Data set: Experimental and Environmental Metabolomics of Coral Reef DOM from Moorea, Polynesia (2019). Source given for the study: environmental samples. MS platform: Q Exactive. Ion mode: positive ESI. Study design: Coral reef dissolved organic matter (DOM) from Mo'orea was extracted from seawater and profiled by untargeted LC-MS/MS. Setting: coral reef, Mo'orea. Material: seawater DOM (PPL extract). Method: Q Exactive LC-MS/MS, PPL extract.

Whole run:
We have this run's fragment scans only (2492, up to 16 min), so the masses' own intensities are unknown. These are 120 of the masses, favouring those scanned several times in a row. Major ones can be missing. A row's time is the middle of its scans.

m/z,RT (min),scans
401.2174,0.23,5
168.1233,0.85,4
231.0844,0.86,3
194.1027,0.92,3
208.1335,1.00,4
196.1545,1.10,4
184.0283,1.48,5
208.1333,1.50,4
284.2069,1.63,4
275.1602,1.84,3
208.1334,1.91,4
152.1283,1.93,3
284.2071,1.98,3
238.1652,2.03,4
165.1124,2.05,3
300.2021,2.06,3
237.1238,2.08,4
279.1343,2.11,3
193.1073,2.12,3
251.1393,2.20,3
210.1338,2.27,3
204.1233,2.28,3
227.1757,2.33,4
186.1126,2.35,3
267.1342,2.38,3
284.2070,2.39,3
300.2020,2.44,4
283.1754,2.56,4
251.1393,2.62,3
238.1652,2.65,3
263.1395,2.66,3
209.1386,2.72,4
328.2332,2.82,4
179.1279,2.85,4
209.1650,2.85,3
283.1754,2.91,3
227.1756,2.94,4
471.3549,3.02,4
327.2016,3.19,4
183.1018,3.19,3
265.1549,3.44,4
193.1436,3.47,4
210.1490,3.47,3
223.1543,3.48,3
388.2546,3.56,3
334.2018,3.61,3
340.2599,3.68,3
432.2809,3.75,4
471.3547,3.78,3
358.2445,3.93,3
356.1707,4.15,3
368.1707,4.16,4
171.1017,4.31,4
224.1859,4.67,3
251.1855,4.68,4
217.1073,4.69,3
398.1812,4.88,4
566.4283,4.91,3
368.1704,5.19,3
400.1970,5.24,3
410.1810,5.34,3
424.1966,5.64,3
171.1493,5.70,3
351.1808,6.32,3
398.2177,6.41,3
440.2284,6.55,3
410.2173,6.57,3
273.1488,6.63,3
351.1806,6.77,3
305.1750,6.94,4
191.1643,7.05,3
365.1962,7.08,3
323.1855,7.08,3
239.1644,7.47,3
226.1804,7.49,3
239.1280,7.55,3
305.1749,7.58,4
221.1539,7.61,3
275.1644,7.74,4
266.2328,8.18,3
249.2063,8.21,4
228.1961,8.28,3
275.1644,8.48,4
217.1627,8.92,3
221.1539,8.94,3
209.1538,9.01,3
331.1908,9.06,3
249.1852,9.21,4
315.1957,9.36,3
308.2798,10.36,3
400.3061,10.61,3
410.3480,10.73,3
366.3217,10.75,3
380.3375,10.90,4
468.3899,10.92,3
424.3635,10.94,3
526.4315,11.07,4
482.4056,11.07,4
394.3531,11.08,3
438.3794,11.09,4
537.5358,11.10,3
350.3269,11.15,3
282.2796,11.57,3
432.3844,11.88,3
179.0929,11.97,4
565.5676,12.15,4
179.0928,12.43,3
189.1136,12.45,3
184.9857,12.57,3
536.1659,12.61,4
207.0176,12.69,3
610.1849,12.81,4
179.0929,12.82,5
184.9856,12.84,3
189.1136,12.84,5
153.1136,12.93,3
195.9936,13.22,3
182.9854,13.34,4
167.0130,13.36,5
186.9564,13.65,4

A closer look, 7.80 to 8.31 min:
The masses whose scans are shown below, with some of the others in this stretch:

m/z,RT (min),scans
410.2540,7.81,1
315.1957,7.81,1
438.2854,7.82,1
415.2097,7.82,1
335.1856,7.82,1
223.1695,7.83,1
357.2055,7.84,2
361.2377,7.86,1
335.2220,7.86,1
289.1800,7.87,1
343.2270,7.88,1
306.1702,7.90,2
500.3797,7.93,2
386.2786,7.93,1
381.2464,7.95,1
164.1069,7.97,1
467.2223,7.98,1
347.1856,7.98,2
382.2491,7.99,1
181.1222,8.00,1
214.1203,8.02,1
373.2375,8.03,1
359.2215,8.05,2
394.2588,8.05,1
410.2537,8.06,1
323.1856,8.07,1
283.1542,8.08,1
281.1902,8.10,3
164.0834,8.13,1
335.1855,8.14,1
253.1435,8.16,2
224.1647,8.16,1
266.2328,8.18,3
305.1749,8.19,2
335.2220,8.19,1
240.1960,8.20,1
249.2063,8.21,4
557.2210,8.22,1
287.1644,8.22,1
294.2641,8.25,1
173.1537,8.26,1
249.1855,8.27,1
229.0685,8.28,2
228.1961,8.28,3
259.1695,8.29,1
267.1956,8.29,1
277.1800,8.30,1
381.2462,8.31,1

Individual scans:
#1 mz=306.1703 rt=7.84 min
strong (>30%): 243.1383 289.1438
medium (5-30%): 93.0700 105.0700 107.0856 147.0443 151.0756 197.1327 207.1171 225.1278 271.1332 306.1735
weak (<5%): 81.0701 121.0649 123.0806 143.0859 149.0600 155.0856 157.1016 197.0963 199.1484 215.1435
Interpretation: Ion C17H24NO4+, likely [M+NH4]+ of C17H20O4; structure open.
Peak assignments:
- m/z 81.0701 C6H9+
- m/z 93.0700 C7H9+
- m/z 105.0700 C8H9+
- m/z 107.0856 C8H11+
- m/z 121.0649 C8H9O+
- m/z 147.0443 C9H7O2+
- m/z 149.0600 C9H9O2+
- m/z 151.0756 C9H11O2+
- m/z 197.1327 C15H17+
- m/z 207.1171 C16H15+
- m/z 225.1278 C16H17O+
- m/z 243.1383 C16H19O2+
- m/z 271.1332 C17H19O3+
- m/z 289.1438 C17H21O4+
- m/z 306.1735 C17H24NO4+ precursor

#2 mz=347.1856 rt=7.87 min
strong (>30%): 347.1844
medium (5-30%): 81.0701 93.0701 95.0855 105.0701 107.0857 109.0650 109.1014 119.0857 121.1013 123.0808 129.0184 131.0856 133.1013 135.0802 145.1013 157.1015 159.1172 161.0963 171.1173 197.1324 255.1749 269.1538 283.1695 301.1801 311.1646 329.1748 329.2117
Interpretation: Ion formula C20H27O5+; adduct and structure open.
Peak assignments:
- m/z 81.0701 C6H9+
- m/z 93.0701 C7H9+
- m/z 95.0855 C7H11+
- m/z 105.0701 C8H9+
- m/z 107.0857 C8H11+
- m/z 109.0650 C7H9O+
- m/z 109.1014 C8H13+
- m/z 119.0857 C9H11+
- m/z 123.0808 C8H11O+
- m/z 129.0184 C5H5O4+
- m/z 131.0856 C10H11+
- m/z 135.0802 C9H11O+
- m/z 157.1015 C12H13+
- m/z 159.1172 C12H15+
- m/z 161.0963 C11H13O+
- m/z 171.1173 C13H15+
- m/z 197.1324 C15H17+
- m/z 255.1749 C18H23O+
- m/z 269.1538 C18H21O2+
- m/z 283.1695 C19H23O2+
- m/z 301.1801 C19H25O3+
- m/z 311.1646 C20H23O3+
- m/z 329.1748 C20H25O4+
- m/z 347.1844 C20H27O5+ precursor

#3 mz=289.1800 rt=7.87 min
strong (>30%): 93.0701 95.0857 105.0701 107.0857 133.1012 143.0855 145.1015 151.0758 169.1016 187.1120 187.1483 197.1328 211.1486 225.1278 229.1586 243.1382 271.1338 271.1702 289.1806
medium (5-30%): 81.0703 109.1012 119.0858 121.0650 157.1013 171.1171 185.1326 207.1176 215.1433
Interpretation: Ion formula C18H25O3+; adduct and structure open.
Peak assignments:
- m/z 81.0703 C6H9+
- m/z 93.0701 C7H9+
- m/z 95.0857 C7H11+
- m/z 105.0701 C8H9+
- m/z 107.0857 C8H11+
- m/z 109.1012 C8H13+
- m/z 119.0858 C9H11+
- m/z 121.0650 C8H9O+
- m/z 143.0855 C11H11+
- m/z 151.0758 C9H11O2+
- m/z 157.1013 C12H13+
- m/z 169.1016 C13H13+
- m/z 171.1171 C13H15+
- m/z 185.1326 C14H17+
- m/z 187.1120 C13H15O+
- m/z 187.1483 C14H19+
- m/z 197.1328 C15H17+
- m/z 207.1176 C16H15+
- m/z 211.1486 C16H19+
- m/z 215.1433 C15H19O+
- m/z 225.1278 C16H17O+
- m/z 229.1586 C16H21O+
- m/z 243.1382 C16H19O2+
- m/z 271.1702 C18H23O2+
- m/z 289.1806 C18H25O3+ precursor

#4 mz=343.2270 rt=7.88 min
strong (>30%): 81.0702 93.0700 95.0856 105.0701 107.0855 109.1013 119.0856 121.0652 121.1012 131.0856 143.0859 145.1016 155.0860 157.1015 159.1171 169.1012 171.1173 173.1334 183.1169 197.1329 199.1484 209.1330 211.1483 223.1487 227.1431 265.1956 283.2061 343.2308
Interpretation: Ion formula C22H31O3+; adduct and structure open.
Peak assignments:
- m/z 81.0702 C6H9+
- m/z 93.0700 C7H9+
- m/z 95.0856 C7H11+
- m/z 105.0701 C8H9+
- m/z 107.0855 C8H11+
- m/z 109.1013 C8H13+
- m/z 119.0856 C9H11+
- m/z 121.0652 C8H9O+
- m/z 131.0856 C10H11+
- m/z 143.0859 C11H11+
- m/z 155.0860 C12H11+
- m/z 157.1015 C12H13+
- m/z 159.1171 C12H15+
- m/z 169.1012 C13H13+
- m/z 171.1173 C13H15+
- m/z 173.1334 C13H17+
- m/z 183.1169 C14H15+
- m/z 197.1329 C15H17+
- m/z 199.1484 C15H19+
- m/z 209.1330 C16H17+
- m/z 211.1483 C16H19+
- m/z 223.1487 C17H19+
- m/z 227.1431 C16H19O+
- m/z 265.1956 C20H25+
- m/z 283.2061 C20H27O+
- m/z 343.2308 C22H31O3+ precursor

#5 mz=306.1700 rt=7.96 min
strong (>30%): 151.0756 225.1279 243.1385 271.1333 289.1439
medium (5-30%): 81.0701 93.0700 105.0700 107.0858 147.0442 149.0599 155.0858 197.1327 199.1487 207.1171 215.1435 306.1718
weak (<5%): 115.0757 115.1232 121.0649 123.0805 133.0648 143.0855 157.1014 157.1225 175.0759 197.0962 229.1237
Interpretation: Ion C17H24NO4+, likely [M+NH4]+ of C17H20O4; structure open.
Peak assignments:
- m/z 81.0701 C6H9+
- m/z 93.0700 C7H9+
- m/z 105.0700 C8H9+
- m/z 107.0858 C8H11+
- m/z 143.0855 C11H11+
- m/z 147.0442 C9H7O2+
- m/z 149.0599 C9H9O2+
- m/z 151.0756 C9H11O2+
- m/z 155.0858 C12H11+
- m/z 197.1327 C15H17+
- m/z 199.1487 C15H19+
- m/z 207.1171 C16H15+
- m/z 215.1435 C15H19O+
- m/z 225.1279 C16H17O+
- m/z 243.1385 C16H19O2+
- m/z 271.1333 C17H19O3+
- m/z 289.1439 C17H21O4+
- m/z 306.1718 C17H24NO4+ precursor

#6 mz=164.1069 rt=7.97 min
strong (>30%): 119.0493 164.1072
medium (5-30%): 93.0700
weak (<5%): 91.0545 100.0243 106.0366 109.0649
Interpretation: Ion formula C10H14NO+; adduct and structure open. Likely class: Benzene and substituted derivatives.
Peak assignments:
- m/z 91.0545 C7H7+
- m/z 93.0700 C7H9+
- m/z 119.0493 C8H7O+
- m/z 164.1072 C10H14NO+ precursor

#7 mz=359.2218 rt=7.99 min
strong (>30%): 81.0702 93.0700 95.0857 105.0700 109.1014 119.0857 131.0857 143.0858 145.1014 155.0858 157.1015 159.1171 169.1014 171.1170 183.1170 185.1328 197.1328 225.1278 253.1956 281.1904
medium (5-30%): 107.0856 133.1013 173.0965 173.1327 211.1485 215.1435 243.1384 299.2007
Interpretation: Ion formula C22H31O4+; adduct and structure open.
Peak assignments:
- m/z 81.0702 C6H9+
- m/z 93.0700 C7H9+
- m/z 95.0857 C7H11+
- m/z 105.0700 C8H9+
- m/z 107.0856 C8H11+
- m/z 109.1014 C8H13+
- m/z 119.0857 C9H11+
- m/z 131.0857 C10H11+
- m/z 143.0858 C11H11+
- m/z 155.0858 C12H11+
- m/z 157.1015 C12H13+
- m/z 159.1171 C12H15+
- m/z 169.1014 C13H13+
- m/z 171.1170 C13H15+
- m/z 173.0965 C12H13O+
- m/z 173.1327 C13H17+
- m/z 183.1170 C14H15+
- m/z 185.1328 C14H17+
- m/z 197.1328 C15H17+
- m/z 211.1485 C16H19+
- m/z 215.1435 C15H19O+
- m/z 225.1278 C16H17O+
- m/z 243.1384 C16H19O2+
- m/z 253.1956 C19H25+
- m/z 281.1904 C20H25O+
- m/z 299.2007 C20H27O2+

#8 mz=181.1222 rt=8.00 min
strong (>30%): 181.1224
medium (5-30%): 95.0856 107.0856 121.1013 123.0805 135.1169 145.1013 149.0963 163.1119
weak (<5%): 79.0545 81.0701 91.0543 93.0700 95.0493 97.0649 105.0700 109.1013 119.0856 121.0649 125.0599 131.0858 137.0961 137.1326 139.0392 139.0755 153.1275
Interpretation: Ion formula C11H17O2+; adduct and structure open. Likely class: Benzofurans.
Peak assignments:
- m/z 79.0545 C6H7+
- m/z 81.0701 C6H9+
- m/z 93.0700 C7H9+
- m/z 95.0493 C6H7O+
- m/z 95.0856 C7H11+
- m/z 107.0856 C8H11+
- m/z 109.1013 C8H13+
- m/z 119.0856 C9H11+
- m/z 121.0649 C8H9O+
- m/z 123.0805 C8H11O+
- m/z 125.0599 C7H9O2+
- m/z 135.1169 C10H15+
- m/z 139.0755 C8H11O2+
- m/z 149.0963 C10H13O+
- m/z 153.1275 C10H17O+
- m/z 163.1119 C11H15O+
- m/z 181.1224 C11H17O2+ precursor

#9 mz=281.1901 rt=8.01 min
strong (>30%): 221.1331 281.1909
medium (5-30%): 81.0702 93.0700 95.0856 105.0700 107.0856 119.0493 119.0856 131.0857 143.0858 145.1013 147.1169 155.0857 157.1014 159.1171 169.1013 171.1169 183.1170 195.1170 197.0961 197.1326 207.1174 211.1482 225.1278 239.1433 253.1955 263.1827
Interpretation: Ion formula C20H25O+; adduct and structure open.
Peak assignments:
- m/z 81.0702 C6H9+
- m/z 93.0700 C7H9+
- m/z 95.0856 C7H11+
- m/z 105.0700 C8H9+
- m/z 107.0856 C8H11+
- m/z 119.0493 C8H7O+
- m/z 119.0856 C9H11+
- m/z 131.0857 C10H11+
- m/z 143.0858 C11H11+
- m/z 147.1169 C11H15+
- m/z 155.0857 C12H11+
- m/z 157.1014 C12H13+
- m/z 159.1171 C12H15+
- m/z 169.1013 C13H13+
- m/z 171.1169 C13H15+
- m/z 183.1170 C14H15+
- m/z 195.1170 C15H15+
- m/z 197.0961 C14H13O+
- m/z 197.1326 C15H17+
- m/z 207.1174 C16H15+
- m/z 211.1482 C16H19+
- m/z 221.1331 C17H17+
- m/z 225.1278 C16H17O+
- m/z 239.1433 C17H19O+
- m/z 253.1955 C19H25+
- m/z 281.1909 C20H25O+ precursor

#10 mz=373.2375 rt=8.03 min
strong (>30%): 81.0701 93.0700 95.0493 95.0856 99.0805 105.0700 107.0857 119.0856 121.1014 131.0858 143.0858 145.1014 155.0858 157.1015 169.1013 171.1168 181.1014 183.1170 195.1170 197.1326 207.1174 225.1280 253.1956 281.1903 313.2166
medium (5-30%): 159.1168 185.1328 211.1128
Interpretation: Ion formula C23H33O4+; adduct and structure open.
Peak assignments:
- m/z 81.0701 C6H9+
- m/z 93.0700 C7H9+
- m/z 95.0493 C6H7O+
- m/z 95.0856 C7H11+
- m/z 99.0805 C6H11O+
- m/z 105.0700 C8H9+
- m/z 107.0857 C8H11+
- m/z 119.0856 C9H11+
- m/z 131.0858 C10H11+
- m/z 143.0858 C11H11+
- m/z 155.0858 C12H11+
- m/z 157.1015 C12H13+
- m/z 159.1168 C12H15+
- m/z 169.1013 C13H13+
- m/z 171.1168 C13H15+
- m/z 181.1014 C14H13+
- m/z 183.1170 C14H15+
- m/z 185.1328 C14H17+
- m/z 195.1170 C15H15+
- m/z 197.1326 C15H17+
- m/z 211.1128 C15H15O+
- m/z 225.1280 C16H17O+
- m/z 253.1956 C19H25+
- m/z 281.1903 C20H25O+
- m/z 313.2166 C21H29O2+

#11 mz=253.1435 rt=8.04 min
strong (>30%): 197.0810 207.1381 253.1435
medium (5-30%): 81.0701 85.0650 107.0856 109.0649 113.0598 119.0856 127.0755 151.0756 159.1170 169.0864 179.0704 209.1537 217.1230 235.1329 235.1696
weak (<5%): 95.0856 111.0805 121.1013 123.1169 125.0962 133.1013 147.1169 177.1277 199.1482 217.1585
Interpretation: Ion C14H21O4+, likely [M+H]+ of C14H20O4; structure open.
Peak assignments:
- m/z 81.0701 C6H9+
- m/z 85.0650 C5H9O+
- m/z 107.0856 C8H11+
- m/z 109.0649 C7H9O+
- m/z 111.0805 C7H11O+
- m/z 113.0598 C6H9O2+
- m/z 119.0856 C9H11+
- m/z 127.0755 C7H11O2+
- m/z 151.0756 C9H11O2+
- m/z 159.1170 C12H15+
- m/z 169.0864 C9H13O3+
- m/z 179.0704 C10H11O3+
- m/z 197.0810 C10H13O4+
- m/z 207.1381 C13H19O2+
- m/z 209.1537 C13H21O2+
- m/z 217.1230 C14H17O2+
- m/z 235.1329 C14H19O3+
- m/z 253.1435 C14H21O4+ precursor

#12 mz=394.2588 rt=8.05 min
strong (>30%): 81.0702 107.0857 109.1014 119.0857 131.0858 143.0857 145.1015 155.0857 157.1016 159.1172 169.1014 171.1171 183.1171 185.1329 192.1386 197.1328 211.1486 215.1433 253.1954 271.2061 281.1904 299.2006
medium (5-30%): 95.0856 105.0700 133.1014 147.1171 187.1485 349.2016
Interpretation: Ion formula C22H36NO5+; adduct and structure open.
Peak assignments:
- m/z 81.0702 C6H9+
- m/z 95.0856 C7H11+
- m/z 105.0700 C8H9+
- m/z 107.0857 C8H11+
- m/z 109.1014 C8H13+
- m/z 119.0857 C9H11+
- m/z 131.0858 C10H11+
- m/z 143.0857 C11H11+
- m/z 147.1171 C11H15+
- m/z 155.0857 C12H11+
- m/z 157.1016 C12H13+
- m/z 159.1172 C12H15+
- m/z 169.1014 C13H13+
- m/z 171.1171 C13H15+
- m/z 183.1171 C14H15+
- m/z 185.1329 C14H17+
- m/z 187.1485 C14H19+
- m/z 192.1386 C12H18NO+
- m/z 197.1328 C15H17+
- m/z 211.1486 C16H19+
- m/z 215.1433 C15H19O+
- m/z 253.1954 C19H25+
- m/z 271.2061 C19H27O+
- m/z 281.1904 C20H25O+
- m/z 299.2006 C20H27O2+
- m/z 349.2016 C20H29O5+

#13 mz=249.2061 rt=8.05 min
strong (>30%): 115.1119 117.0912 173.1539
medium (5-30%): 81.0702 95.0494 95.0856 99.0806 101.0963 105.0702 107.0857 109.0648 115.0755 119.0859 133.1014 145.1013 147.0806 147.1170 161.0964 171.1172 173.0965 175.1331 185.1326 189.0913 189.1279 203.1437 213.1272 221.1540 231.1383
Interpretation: Ion C13H29O4+, likely [M+H]+ of C13H28O4; structure open. Likely class: Organooxygen compounds.
Peak assignments:
- m/z 81.0702 C6H9+
- m/z 95.0494 C6H7O+
- m/z 95.0856 C7H11+
- m/z 99.0806 C6H11O+
- m/z 101.0963 C6H13O+
- m/z 105.0702 C8H9+
- m/z 107.0857 C8H11+
- m/z 109.0648 C7H9O+
- m/z 115.0755 C6H11O2+
- m/z 115.1119 C7H15O+
- m/z 117.0912 C6H13O2+
- m/z 119.0859 C9H11+
- m/z 147.1170 C11H15+
- m/z 173.1539 C10H21O2+
- m/z 175.1331 C9H19O3+

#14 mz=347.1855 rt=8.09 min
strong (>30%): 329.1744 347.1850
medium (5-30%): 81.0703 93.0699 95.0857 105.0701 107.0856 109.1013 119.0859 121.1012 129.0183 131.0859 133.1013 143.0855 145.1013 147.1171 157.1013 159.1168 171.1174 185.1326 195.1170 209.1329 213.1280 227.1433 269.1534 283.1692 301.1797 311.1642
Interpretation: Ion formula C20H27O5+; adduct and structure open.
Peak assignments:
- m/z 81.0703 C6H9+
- m/z 93.0699 C7H9+
- m/z 95.0857 C7H11+
- m/z 105.0701 C8H9+
- m/z 107.0856 C8H11+
- m/z 109.1013 C8H13+
- m/z 119.0859 C9H11+
- m/z 129.0183 C5H5O4+
- m/z 131.0859 C10H11+
- m/z 143.0855 C11H11+
- m/z 147.1171 C11H15+
- m/z 157.1013 C12H13+
- m/z 159.1168 C12H15+
- m/z 171.1174 C13H15+
- m/z 185.1326 C14H17+
- m/z 195.1170 C15H15+
- m/z 209.1329 C16H17+
- m/z 213.1280 C15H17O+
- m/z 227.1433 C16H19O+
- m/z 269.1534 C18H21O2+
- m/z 283.1692 C19H23O2+
- m/z 301.1797 C19H25O3+
- m/z 311.1642 C20H23O3+
- m/z 329.1744 C20H25O4+
- m/z 347.1850 C20H27O5+ precursor

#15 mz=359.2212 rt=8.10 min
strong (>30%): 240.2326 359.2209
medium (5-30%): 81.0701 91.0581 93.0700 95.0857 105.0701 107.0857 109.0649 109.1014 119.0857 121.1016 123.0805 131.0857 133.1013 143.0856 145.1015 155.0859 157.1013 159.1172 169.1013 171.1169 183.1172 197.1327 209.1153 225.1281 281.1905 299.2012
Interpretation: Ion formula C22H31O4+; adduct and structure open.
Peak assignments:
- m/z 81.0701 C6H9+
- m/z 93.0700 C7H9+
- m/z 95.0857 C7H11+
- m/z 105.0701 C8H9+
- m/z 107.0857 C8H11+
- m/z 109.0649 C7H9O+
- m/z 109.1014 C8H13+
- m/z 119.0857 C9H11+
- m/z 123.0805 C8H11O+
- m/z 131.0857 C10H11+
- m/z 143.0856 C11H11+
- m/z 155.0859 C12H11+
- m/z 157.1013 C12H13+
- m/z 159.1172 C12H15+
- m/z 169.1013 C13H13+
- m/z 171.1169 C13H15+
- m/z 183.1172 C14H15+
- m/z 197.1327 C15H17+
- m/z 225.1281 C16H17O+
- m/z 281.1905 C20H25O+
- m/z 299.2012 C20H27O2+
- m/z 359.2209 C22H31O4+ precursor

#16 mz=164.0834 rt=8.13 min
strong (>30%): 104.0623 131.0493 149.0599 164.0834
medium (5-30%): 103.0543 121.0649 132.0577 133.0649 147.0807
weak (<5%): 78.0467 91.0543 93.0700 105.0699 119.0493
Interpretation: The ion is best explained as C10H12O2+.
Peak assignments:
- m/z 93.0700 C7H9+
- m/z 103.0543 C8H7+
- m/z 104.0623 C8H8+•
- m/z 121.0649 C8H9O+
- m/z 131.0493 C9H7O+
- m/z 132.0577 C9H8O+•
- m/z 133.0649 C9H9O+
- m/z 147.0807 C10H11O+
- m/z 149.0599 C9H9O2+
- m/z 164.0834 C10H12O2+ precursor

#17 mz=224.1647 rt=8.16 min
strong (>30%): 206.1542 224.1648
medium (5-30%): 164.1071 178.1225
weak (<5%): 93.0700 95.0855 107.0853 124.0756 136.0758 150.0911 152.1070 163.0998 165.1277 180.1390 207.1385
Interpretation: Ion formula C13H22NO2+; adduct and structure open.
Peak assignments:
- m/z 150.0911 C9H12NO+
- m/z 152.1070 C9H14NO+
- m/z 164.1071 C10H14NO+
- m/z 178.1225 C11H16NO+
- m/z 206.1542 C13H20NO+
- m/z 224.1648 C13H22NO2+ precursor

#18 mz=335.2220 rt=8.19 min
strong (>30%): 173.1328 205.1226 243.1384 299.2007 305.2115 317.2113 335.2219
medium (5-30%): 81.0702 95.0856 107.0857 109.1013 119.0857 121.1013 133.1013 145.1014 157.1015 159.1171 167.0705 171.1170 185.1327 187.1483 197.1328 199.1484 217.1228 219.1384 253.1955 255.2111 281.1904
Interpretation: Ion C20H31O4+, likely [M+H]+ of C20H30O4; structure open.
Peak assignments:
- m/z 81.0702 C6H9+
- m/z 95.0856 C7H11+
- m/z 107.0857 C8H11+
- m/z 109.1013 C8H13+
- m/z 119.0857 C9H11+
- m/z 157.1015 C12H13+
- m/z 159.1171 C12H15+
- m/z 167.0705 C9H11O3+
- m/z 171.1170 C13H15+
- m/z 173.1328 C13H17+
- m/z 185.1327 C14H17+
- m/z 187.1483 C14H19+
- m/z 199.1484 C15H19+
- m/z 205.1226 C13H17O2+
- m/z 217.1228 C14H17O2+
- m/z 219.1384 C14H19O2+
- m/z 253.1955 C19H25+
- m/z 255.2111 C19H27+
- m/z 281.1904 C20H25O+
- m/z 299.2007 C20H27O2+
- m/z 305.2115 C19H29O3+
- m/z 317.2113 C20H29O3+
- m/z 335.2219 C20H31O4+ precursor

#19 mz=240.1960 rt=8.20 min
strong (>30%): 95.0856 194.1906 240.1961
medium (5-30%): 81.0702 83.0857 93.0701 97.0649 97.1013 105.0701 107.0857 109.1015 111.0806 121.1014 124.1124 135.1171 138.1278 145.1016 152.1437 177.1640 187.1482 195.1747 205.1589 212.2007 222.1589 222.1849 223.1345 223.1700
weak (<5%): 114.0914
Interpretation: Ion formula C14H26NO2+; adduct and structure open.
Peak assignments:
- m/z 81.0702 C6H9+
- m/z 83.0857 C6H11+
- m/z 93.0701 C7H9+
- m/z 95.0856 C7H11+
- m/z 97.0649 C6H9O+
- m/z 97.1013 C7H13+
- m/z 105.0701 C8H9+
- m/z 107.0857 C8H11+
- m/z 109.1015 C8H13+
- m/z 111.0806 C7H11O+
- m/z 114.0914 C6H12NO+
- m/z 124.1124 C8H14N+
- m/z 135.1171 C10H15+
- m/z 138.1278 C9H16N+
- m/z 152.1437 C10H18N+
- m/z 177.1640 C13H21+
- m/z 187.1482 C14H19+
- m/z 194.1906 C13H24N+
- m/z 195.1747 C13H23O+
- m/z 205.1589 C14H21O+
- m/z 212.2007 C13H26NO+
- m/z 222.1849 C14H24NO+
- m/z 223.1700 C14H23O2+
- m/z 240.1961 C14H26NO2+ precursor
Candidates, with the chance of each:
- 14-amino-14-oxotetradecanoic acid, NC(=O)CCCCCCCCCCCCC(=O)O as [M+H-H2O]+ (in silico), p=0.11
- azacyclopentadecane-2,15-dione, O=C1CCCCCCCCCCCCC(=O)N1 as [M+H]+, p=0.09
- 13-cyanotridecanoic acid, N#CCCCCCCCCCCCCC(=O)O as [M+H]+, p=0.05
- none of these, p=0.75

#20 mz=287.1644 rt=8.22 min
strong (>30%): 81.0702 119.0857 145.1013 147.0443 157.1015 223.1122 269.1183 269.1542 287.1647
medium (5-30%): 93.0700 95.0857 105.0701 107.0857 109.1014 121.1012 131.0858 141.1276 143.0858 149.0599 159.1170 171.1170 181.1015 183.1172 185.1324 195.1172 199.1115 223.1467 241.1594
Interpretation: Ion formula C18H23O3+; adduct and structure open.
Peak assignments:
- m/z 81.0702 C6H9+
- m/z 93.0700 C7H9+
- m/z 95.0857 C7H11+
- m/z 105.0701 C8H9+
- m/z 107.0857 C8H11+
- m/z 109.1014 C8H13+
- m/z 119.0857 C9H11+
- m/z 131.0858 C10H11+
- m/z 141.1276 C9H17O+
- m/z 143.0858 C11H11+
- m/z 147.0443 C9H7O2+
- m/z 149.0599 C9H9O2+
- m/z 157.1015 C12H13+
- m/z 159.1170 C12H15+
- m/z 171.1170 C13H15+
- m/z 181.1015 C14H13+
- m/z 183.1172 C14H15+
- m/z 185.1324 C14H17+
- m/z 195.1172 C15H15+
- m/z 199.1115 C14H15O+
- m/z 223.1122 C16H15O+
- m/z 241.1594 C17H21O+
- m/z 269.1542 C18H21O2+
- m/z 287.1647 C18H23O3+ precursor

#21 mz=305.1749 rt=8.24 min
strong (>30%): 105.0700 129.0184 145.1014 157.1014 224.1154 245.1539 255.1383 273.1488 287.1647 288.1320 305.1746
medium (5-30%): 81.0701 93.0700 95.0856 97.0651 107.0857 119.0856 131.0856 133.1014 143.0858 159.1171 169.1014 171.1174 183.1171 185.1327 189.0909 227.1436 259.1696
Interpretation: Ion formula C18H25O4+; adduct and structure open.
Peak assignments:
- m/z 81.0701 C6H9+
- m/z 93.0700 C7H9+
- m/z 95.0856 C7H11+
- m/z 97.0651 C6H9O+
- m/z 105.0700 C8H9+
- m/z 107.0857 C8H11+
- m/z 119.0856 C9H11+
- m/z 129.0184 C5H5O4+
- m/z 131.0856 C10H11+
- m/z 143.0858 C11H11+
- m/z 157.1014 C12H13+
- m/z 159.1171 C12H15+
- m/z 169.1014 C13H13+
- m/z 171.1174 C13H15+
- m/z 183.1171 C14H15+
- m/z 185.1327 C14H17+
- m/z 189.0909 C12H13O2+
- m/z 227.1436 C16H19O+
- m/z 245.1539 C16H21O2+
- m/z 255.1383 C17H19O2+
- m/z 259.1696 C17H23O2+
- m/z 273.1488 C17H21O3+
- m/z 287.1647 C18H23O3+
- m/z 305.1746 C18H25O4+ precursor

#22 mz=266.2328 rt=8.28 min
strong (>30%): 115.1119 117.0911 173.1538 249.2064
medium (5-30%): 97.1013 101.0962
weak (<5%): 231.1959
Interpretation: This mass peaks at the same time as that of scan 13, and the two masses fit one molecule, C13H28O4, as [M+H]+ there and [M+NH4]+ here. Likely Tri(propylene glycol) butyl ether, CCCCOCC(C)OCC(C)OCC(C)O (C13H28O4, [M+NH4]+). Likely class: Organooxygen compounds.
Peak assignments:
- m/z 97.1013 C7H13+
- m/z 101.0962 C6H13O+
- m/z 115.1119 C7H15O+
- m/z 117.0911 C6H13O2+
- m/z 173.1538 C10H21O2+
- m/z 249.2064 C13H29O4+
Candidates for C13H28O4 [M+NH4]+, with the chance of each:
- Tri(propylene glycol) butyl ether, CCCCOCC(C)OCC(C)OCC(C)O, p=0.71
- 3-[3-(3-butoxypropoxy)propoxy]propan-1-ol, CCCCOCCCOCCCOCCCO, p=0.08
- none of these, p=0.21

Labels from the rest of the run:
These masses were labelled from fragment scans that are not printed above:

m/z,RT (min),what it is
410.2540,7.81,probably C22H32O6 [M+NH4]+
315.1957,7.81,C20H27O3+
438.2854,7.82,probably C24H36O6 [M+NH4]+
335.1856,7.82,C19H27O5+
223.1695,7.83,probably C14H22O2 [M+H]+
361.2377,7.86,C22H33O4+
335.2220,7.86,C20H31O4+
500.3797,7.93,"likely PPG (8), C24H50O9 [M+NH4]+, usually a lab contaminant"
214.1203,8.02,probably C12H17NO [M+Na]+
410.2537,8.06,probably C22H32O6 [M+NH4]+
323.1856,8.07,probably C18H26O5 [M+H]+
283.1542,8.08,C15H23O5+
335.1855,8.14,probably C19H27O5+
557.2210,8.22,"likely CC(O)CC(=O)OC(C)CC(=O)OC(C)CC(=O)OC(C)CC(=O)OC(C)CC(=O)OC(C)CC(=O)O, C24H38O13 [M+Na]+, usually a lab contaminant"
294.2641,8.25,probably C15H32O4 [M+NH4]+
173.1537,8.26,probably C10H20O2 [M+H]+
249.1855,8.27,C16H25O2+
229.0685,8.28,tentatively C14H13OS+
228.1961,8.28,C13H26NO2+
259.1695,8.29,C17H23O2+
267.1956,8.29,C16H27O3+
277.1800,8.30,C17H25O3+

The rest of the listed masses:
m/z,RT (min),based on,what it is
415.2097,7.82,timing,probably [M+Na]+ of the molecule that gives 410.2540 (C22H32O6)
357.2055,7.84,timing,probably [M+H-2H2O]+ of the molecule that gives 410.2540 (C22H32O6)
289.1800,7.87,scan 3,C18H25O3+
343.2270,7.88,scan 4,C22H31O3+
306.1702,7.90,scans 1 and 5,probably C17H20O4 [M+NH4]+
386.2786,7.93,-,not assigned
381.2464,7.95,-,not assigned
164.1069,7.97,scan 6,C10H14NO+
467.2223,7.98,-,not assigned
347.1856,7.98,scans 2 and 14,C20H27O5+
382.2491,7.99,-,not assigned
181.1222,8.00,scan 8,C11H17O2+
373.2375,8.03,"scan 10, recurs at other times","C23H33O4+ (perhaps background, or a peak's tail)"
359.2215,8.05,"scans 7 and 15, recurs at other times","C22H31O4+ (perhaps background, or a peak's tail)"
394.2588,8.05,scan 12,C22H36NO5+
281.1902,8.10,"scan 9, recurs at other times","C20H25O+ (perhaps background, or a peak's tail)"
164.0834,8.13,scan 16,C10H12O2+
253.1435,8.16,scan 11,probably C14H20O4 [M+H]+
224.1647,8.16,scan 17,C13H22NO2+
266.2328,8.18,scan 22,"likely Tri(propylene glycol) butyl ether, C13H28O4 [M+NH4]+, usually a lab contaminant"
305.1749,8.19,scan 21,C18H25O4+
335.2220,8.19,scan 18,probably C20H30O4 [M+H]+
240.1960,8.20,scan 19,C14H26NO2+
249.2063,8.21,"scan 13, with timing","probably [M+H]+ of the molecule that gives 266.2328 (likely Tri(propylene glycol) butyl ether), usually a lab contaminant"
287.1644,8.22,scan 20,C18H23O3+
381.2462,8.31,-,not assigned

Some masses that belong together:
- At 7.81 min, 3 masses probably come from one molecule, C22H32O6: 410.2540 [M+NH4]+, 415.2097 [M+Na]+ and 357.2055 [M+H-2H2O]+.
- At 8.18 min, 2 masses probably come from one molecule, likely Tri(propylene glycol) butyl ether (C13H28O4), usually a lab contaminant: 266.2328 [M+NH4]+ and 249.2063 [M+H]+.